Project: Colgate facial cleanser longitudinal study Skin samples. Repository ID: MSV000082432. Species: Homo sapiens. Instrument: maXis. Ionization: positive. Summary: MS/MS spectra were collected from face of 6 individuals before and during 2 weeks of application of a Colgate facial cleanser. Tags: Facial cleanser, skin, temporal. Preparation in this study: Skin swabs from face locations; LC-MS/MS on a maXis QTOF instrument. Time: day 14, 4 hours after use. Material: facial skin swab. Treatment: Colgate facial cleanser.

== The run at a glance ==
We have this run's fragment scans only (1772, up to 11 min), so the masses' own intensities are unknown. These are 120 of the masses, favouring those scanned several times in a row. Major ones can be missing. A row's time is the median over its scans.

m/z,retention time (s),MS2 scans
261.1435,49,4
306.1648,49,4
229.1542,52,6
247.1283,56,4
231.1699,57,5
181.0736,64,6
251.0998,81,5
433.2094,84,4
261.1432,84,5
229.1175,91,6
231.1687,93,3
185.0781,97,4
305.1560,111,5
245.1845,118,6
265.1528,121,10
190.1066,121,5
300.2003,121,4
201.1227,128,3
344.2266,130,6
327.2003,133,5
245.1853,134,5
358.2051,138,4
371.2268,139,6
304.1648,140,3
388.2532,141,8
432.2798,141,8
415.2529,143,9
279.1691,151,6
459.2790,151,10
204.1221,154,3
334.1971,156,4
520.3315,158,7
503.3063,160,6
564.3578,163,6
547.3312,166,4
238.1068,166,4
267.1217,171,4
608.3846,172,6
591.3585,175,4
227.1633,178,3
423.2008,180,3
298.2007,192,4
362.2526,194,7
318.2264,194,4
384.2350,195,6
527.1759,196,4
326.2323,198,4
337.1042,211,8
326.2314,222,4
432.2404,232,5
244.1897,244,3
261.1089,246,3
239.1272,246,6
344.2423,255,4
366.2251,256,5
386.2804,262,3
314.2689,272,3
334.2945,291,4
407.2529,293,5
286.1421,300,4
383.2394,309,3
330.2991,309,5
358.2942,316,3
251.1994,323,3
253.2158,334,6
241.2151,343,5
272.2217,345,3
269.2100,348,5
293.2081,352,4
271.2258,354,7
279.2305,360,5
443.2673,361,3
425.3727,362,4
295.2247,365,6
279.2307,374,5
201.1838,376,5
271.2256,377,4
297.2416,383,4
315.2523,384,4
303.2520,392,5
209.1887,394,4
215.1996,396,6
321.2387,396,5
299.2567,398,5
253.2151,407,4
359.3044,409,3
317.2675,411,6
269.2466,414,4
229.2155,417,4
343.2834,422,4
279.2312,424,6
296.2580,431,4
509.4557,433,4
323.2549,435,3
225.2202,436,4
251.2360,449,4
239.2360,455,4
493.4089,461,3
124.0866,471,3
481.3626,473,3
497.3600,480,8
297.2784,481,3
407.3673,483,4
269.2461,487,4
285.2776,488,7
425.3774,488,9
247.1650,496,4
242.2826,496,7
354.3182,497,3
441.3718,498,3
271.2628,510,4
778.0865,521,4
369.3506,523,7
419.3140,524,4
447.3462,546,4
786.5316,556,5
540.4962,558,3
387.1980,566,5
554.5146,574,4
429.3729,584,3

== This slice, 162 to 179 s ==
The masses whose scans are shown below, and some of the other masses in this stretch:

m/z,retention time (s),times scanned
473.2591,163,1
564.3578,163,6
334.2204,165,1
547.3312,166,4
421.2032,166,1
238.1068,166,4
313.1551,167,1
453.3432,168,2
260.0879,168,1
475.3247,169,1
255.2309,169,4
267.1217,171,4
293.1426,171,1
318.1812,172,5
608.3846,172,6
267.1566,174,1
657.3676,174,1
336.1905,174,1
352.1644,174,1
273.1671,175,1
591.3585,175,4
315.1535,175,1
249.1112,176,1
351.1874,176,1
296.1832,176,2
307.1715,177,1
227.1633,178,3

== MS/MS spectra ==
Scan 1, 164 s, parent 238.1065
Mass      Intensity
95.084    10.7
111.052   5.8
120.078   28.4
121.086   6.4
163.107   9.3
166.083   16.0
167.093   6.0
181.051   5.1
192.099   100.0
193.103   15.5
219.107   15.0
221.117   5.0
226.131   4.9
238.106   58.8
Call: Ion formula C12H16NO4+; adduct and structure open. A better scan would help confirm this.

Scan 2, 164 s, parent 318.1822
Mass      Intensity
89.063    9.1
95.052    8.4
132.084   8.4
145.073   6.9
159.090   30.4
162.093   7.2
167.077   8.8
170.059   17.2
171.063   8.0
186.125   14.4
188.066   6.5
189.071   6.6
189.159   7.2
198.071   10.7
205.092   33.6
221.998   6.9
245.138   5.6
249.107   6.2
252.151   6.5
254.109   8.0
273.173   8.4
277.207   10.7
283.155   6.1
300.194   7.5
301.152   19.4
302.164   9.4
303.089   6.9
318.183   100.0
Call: Tentative composition C17H24N3O3+. A better scan would help confirm this.

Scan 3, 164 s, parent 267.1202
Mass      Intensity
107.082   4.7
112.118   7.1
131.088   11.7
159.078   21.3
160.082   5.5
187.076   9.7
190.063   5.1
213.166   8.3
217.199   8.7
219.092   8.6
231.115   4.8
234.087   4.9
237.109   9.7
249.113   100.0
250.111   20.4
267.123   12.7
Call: Tentative composition C14H19O5+. A better scan would help confirm this. (p = 0.79).
Peak assignments: 267.123 C14H19O5+ (precursor) | 249.113 C14H17O4+ loss of H2O | 187.076 C12H11O2+

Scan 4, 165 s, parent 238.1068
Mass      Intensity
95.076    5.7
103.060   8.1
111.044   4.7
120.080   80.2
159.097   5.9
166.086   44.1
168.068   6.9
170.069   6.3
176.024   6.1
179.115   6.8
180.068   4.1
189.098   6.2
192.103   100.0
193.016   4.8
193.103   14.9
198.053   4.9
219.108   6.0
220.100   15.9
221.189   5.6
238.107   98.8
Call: Ion formula C12H16NO4+; adduct and structure open. A better scan would help confirm this.

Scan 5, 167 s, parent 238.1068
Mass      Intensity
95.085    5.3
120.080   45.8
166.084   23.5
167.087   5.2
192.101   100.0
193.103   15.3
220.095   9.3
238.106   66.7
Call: Tentatively N-lactoyl-phenylalanine, CC(O)C(=O)NC(Cc1ccccc1)C(=O)O (C12H15NO4, [M+H]+). (p = 0.60).
Candidates for C12H15NO4 [M+H]+, with the chance of each: N-lactoyl-phenylalanine, CC(O)C(=O)NC(Cc1ccccc1)C(=O)O 60% | 3-hydroxypropionyl phenylalanine, O=C(CCO)NC(Cc1ccccc1)C(=O)O 7% | none of these 33%
Peak assignments: 238.106 C12H16NO4+ (precursor) | 220.095 C12H14NO3+ loss of H2O | 192.101 C11H14NO2+ loss of CH2O2 | 120.080 C8H10N+ | 95.085 C7H11+

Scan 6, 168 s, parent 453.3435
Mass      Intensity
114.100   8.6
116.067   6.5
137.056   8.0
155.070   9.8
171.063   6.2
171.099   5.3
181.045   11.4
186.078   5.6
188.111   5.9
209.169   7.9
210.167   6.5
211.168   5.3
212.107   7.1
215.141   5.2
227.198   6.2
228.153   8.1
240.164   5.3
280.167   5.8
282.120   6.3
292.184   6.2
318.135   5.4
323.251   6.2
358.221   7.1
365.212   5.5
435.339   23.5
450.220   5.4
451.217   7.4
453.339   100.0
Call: Ion formula C24H45N4O4+; adduct and structure open. A better scan would help confirm this.

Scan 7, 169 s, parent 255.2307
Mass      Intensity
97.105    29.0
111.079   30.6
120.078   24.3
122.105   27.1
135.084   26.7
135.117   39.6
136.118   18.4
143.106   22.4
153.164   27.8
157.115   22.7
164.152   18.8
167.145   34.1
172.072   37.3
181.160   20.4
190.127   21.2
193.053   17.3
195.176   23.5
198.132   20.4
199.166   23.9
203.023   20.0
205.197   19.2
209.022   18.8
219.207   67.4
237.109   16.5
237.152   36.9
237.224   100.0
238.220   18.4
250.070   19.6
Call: Ion C16H31O2+, likely [M+H]+ of C16H30O2; structure open. Some main peaks are unassigned, so the spectrum may be mixed.

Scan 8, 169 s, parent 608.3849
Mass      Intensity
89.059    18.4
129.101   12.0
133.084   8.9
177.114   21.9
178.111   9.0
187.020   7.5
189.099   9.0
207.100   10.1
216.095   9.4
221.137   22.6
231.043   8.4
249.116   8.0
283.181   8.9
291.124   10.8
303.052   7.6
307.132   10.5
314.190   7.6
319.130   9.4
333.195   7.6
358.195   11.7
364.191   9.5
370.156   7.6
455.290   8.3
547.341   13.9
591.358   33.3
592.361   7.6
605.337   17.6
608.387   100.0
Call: Tentative composition C26H58NO14+.

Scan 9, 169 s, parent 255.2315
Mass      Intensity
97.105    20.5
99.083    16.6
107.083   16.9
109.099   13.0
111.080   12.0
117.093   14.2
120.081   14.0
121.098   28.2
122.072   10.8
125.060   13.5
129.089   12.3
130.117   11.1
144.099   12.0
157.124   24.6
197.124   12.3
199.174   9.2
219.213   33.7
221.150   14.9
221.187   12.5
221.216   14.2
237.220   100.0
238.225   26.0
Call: Precursor loses H2O to 237.220.

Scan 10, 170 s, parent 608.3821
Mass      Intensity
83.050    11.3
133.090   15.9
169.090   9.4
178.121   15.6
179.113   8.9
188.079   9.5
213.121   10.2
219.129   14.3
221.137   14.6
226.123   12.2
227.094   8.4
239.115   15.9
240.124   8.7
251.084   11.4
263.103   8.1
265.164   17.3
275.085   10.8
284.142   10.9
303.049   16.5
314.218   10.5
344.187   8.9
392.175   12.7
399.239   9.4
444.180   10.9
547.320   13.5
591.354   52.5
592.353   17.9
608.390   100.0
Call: Precursor loses NH3 to 591.354. Low-mass fragments fit 83.050 C5H7O+.

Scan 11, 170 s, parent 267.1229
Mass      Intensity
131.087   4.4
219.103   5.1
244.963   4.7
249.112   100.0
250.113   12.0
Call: Tentative composition C14H19O5+. A better scan would help confirm this. (p = 0.76).
Peak assignments: 249.112 C14H17O4+ loss of H2O | 131.087 C10H11+

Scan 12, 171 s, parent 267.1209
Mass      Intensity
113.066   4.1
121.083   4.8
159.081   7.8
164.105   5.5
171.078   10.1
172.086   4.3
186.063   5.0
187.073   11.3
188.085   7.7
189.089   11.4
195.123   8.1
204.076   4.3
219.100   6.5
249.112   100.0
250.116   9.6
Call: Tentative composition C14H19O5+. A better scan would help confirm this. (p = 0.75).
Peak assignments: 249.112 C14H17O4+ loss of H2O | 219.100 C13H15O3+ loss of CH4O2 | 159.081 C11H11O+

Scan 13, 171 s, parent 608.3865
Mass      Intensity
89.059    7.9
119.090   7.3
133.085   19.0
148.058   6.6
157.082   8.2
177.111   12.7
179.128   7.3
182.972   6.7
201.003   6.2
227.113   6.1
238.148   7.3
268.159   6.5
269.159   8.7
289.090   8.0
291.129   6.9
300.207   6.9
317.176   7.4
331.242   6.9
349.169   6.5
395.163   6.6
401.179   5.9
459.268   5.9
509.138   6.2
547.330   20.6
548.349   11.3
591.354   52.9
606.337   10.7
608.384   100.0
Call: [M+NH4]+ of C26H54O14: HO-PEG13-OH, OCCOCCOCCOCCOCCOCCOCCOCCOCCOCCOCCOCCOCCO. A better scan would help confirm this. (p = 0.92).
Candidates for C26H54O14 [M+NH4]+, with the chance of each: HO-PEG13-OH, OCCOCCOCCOCCOCCOCCOCCOCCOCCOCCOCCOCCOCCO 92% | none of these 8%
Peak assignments: 608.384 C26H58NO14+ (precursor) | 591.354 C26H55O14+ loss of NH3 | 547.330 C24H51O13+ from *OCCOCCOCCOCCOCCOCCOCCOCCOCCOCCOCCOCCO | 331.242 C25H31+ | 317.176 C19H25O4+ | 289.090 C12H17O8+ | 269.159 C11H25O7+ | 227.113 C8H19O7+ | 201.003 C7H5O7+ | 179.128 C8H19O4+ from *CCOCCOCCOCCO | 177.111 C8H17O4+ from *CCOCCOCCOCCO | 133.085 C6H13O3+ from *CCOCCOCCO | 89.059 C4H9O2+ from *CCOCCO

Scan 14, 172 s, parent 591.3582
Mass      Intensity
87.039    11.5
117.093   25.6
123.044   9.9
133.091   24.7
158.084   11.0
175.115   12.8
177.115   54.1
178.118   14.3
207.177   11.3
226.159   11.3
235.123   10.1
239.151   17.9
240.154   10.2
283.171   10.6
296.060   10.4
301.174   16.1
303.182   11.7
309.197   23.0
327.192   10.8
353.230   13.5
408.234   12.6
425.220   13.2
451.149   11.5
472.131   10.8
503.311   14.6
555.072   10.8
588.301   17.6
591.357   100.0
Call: Appears at about the same time as scan 13, and together they fit one molecule, C26H54O14, as [M+NH4]+ there and [M+H]+ here. The ion is then C26H55O14+.

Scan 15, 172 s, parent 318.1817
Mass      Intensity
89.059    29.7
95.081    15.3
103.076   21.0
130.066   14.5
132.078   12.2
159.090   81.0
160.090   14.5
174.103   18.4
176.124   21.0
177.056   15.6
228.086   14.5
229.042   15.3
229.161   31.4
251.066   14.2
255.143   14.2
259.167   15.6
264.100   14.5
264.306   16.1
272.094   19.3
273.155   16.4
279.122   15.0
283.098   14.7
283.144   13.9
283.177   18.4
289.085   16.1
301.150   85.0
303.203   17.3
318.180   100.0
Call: Tentative composition C17H24N3O3+. A better scan would help confirm this. Some main peaks are unassigned, so the spectrum may be mixed.

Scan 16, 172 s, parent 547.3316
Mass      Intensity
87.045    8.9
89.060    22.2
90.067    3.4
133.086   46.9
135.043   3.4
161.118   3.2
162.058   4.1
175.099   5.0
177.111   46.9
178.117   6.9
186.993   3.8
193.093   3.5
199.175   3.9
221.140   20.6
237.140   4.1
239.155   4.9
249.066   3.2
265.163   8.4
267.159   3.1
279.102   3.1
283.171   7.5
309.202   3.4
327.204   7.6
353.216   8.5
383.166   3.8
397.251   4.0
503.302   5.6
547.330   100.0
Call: Tentatively dodecaethylene glycol, OCCOCCOCCOCCOCCOCCOCCOCCOCCOCCOCCOCCO (C24H50O13, [M+H]+). A better scan would help confirm this. (p = 0.56).
Candidates for C24H50O13 [M+H]+, with the chance of each: dodecaethylene glycol, OCCOCCOCCOCCOCCOCCOCCOCCOCCOCCOCCOCCO 56% | OCCOCCOCCOCCOCCOCCCCOCCOCCOCCOCCOCCOO 10% | COC(COCCOCCOCCOCCOCCOCCOCCOCCOCCOCCO)OC 4% | none of these 30%
Peak assignments: 547.330 C24H51O13+ (precursor) | 503.302 C22H47O12+ loss of C2H4O | 353.216 C16H33O8+ | 267.159 C15H23O4+ | 265.163 C12H25O6+ | 177.111 C8H17O4+ | 135.043 C8H7O2+ | 133.086 C6H13O3+ | 89.060 C4H9O2+ | 87.045 C4H7O2+

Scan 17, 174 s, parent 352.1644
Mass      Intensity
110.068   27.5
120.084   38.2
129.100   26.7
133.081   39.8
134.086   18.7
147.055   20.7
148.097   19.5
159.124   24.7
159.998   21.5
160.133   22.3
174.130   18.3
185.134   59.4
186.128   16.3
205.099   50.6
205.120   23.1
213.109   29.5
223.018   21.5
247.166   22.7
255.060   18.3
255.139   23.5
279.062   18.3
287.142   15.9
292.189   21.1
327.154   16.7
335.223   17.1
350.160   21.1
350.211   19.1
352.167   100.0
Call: Tentative composition C20H22N3O3+. A better scan would help confirm this.

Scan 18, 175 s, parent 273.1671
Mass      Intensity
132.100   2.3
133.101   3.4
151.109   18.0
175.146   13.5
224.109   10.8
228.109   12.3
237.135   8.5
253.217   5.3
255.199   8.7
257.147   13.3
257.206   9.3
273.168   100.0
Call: Precursor loses C2H7N to 228.109. Low-mass fragments fit 133.101 C10H13+.

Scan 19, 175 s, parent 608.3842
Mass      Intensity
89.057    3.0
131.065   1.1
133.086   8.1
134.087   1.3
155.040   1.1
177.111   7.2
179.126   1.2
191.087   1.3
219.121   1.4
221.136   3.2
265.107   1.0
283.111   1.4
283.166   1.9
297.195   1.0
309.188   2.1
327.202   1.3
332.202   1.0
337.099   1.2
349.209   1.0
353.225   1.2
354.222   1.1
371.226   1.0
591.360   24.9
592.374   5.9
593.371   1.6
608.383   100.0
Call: [M+NH4]+ of C26H54O14, probably HO-PEG13-OH, OCCOCCOCCOCCOCCOCCOCCOCCOCCOCCOCCOCCOCCO. (p = 0.83).
Candidates for C26H54O14 [M+NH4]+, with the chance of each: HO-PEG13-OH, OCCOCCOCCOCCOCCOCCOCCOCCOCCOCCOCCOCCOCCO 83% | none of these 17%
Peak assignments: 608.383 C26H58NO14+ (precursor) | 591.360 C26H55O14+ loss of NH3 | 371.226 C16H35O9+ from *OCCOCCOCCOCCOCCOCCOCCOCCO | 337.099 C9H21O13+ | 332.202 C23H26NO+ | 327.202 C14H31O8+ from *OCCOCCOCCOCCOCCOCCOCCO | 309.188 C14H29O7+ from *CCOCCOCCOCCOCCOCCOCCO | 265.107 C14H17O5+ | 219.121 C10H19O5+ | 191.087 C15H11+ | 177.111 C8H17O4+ from *CCOCCOCCOCCO | 133.086 C6H13O3+ from *CCOCCOCCO

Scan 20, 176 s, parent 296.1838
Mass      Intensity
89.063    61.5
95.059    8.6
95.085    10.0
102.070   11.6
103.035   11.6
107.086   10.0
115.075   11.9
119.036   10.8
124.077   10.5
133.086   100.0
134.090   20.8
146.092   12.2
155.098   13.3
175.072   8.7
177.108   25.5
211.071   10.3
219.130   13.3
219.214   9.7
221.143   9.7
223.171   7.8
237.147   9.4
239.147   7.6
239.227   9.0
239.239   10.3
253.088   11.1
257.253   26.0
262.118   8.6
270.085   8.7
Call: Tentative composition C16H26NO4+. A better scan would help confirm this. Some main peaks are unassigned, so the spectrum may be mixed.

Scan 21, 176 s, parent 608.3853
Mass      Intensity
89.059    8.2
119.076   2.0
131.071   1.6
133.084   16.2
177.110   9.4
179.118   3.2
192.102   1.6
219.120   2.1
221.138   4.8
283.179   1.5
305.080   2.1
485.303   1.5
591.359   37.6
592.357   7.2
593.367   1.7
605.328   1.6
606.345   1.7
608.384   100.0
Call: [M+NH4]+ of C26H54O14: HO-PEG13-OH, OCCOCCOCCOCCOCCOCCOCCOCCOCCOCCOCCOCCOCCO. A better scan would help confirm this. (p = 0.93).
Candidates for C26H54O14 [M+NH4]+, with the chance of each: HO-PEG13-OH, OCCOCCOCCOCCOCCOCCOCCOCCOCCOCCOCCOCCOCCO 93% | none of these 7%
Peak assignments: 608.384 C26H58NO14+ (precursor) | 592.357 C25H54NO14+ loss of CH4 | 591.359 C26H55O14+ loss of NH3 | 221.138 C10H21O5+ from *CCOCCOCCOCCOCCO | 192.102 C11H14NO2+ | 131.071 C6H11O3+ | 89.059 C4H9O2+ from *CCOCCO

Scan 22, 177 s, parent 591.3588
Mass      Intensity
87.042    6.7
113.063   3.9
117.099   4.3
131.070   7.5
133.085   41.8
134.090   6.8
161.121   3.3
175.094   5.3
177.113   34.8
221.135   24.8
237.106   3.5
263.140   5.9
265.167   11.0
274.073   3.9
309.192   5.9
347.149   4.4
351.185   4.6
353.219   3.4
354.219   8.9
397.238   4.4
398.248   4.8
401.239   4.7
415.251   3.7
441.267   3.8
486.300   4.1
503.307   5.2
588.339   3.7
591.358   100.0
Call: Elutes with scan 13, and together they fit one molecule, C26H54O14, as [M+NH4]+ there and [M+H]+ here. The ion is then C26H55O14+.

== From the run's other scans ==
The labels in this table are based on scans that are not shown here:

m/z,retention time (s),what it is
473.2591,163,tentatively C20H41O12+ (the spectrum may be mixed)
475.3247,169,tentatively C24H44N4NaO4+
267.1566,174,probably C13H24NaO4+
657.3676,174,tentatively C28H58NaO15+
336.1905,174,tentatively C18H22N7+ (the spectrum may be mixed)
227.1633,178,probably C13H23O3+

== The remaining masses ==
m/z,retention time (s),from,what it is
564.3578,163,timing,"probably [M+NH4]+ of the molecule that gives 547.3312 (tentatively dodecaethylene glycol), usually a lab contaminant"
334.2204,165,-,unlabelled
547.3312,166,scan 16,"tentatively dodecaethylene glycol, C24H50O13 [M+H]+, usually a lab contaminant"
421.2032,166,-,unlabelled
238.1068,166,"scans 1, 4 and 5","tentatively N-lactoyl-phenylalanine, C12H15NO4 [M+H]+"
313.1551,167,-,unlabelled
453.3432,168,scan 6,probably C24H45N4O4+
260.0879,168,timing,probably [M+Na]+ of the molecule that gives 238.1068 (tentatively N-lactoyl-phenylalanine)
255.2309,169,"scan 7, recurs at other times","probably C16H30O2 [M+H]+ (the spectrum may be mixed) (perhaps background, or a peak's tail)"
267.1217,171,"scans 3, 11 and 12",tentatively C14H19O5+
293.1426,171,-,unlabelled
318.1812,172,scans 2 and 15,tentatively C17H24N3O3+
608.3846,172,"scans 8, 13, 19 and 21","likely HO-PEG13-OH, C26H54O14 [M+NH4]+, usually a lab contaminant"
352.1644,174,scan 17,tentatively C20H22N3O3+
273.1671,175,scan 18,unlabelled
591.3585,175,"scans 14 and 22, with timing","probably [M+H]+ of the molecule that gives 608.3846 (likely HO-PEG13-OH), usually a lab contaminant"
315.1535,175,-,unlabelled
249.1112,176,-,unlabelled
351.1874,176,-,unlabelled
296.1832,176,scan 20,tentatively C16H26NO4+ (the spectrum may be mixed)
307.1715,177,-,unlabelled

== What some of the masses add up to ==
- At 166 s, 2 masses probably come from one molecule, tentatively dodecaethylene glycol (C24H50O13), usually a lab contaminant: 547.3312 [M+H]+ and 564.3578 [M+NH4]+.
- At 166 s, 2 masses probably come from one molecule, tentatively N-lactoyl-phenylalanine (C12H15NO4): 238.1068 [M+H]+ and 260.0879 [M+Na]+.
- At 172 s, 2 masses probably come from one molecule, likely HO-PEG13-OH (C26H54O14), usually a lab contaminant: 608.3846 [M+NH4]+ and 591.3585 [M+H]+.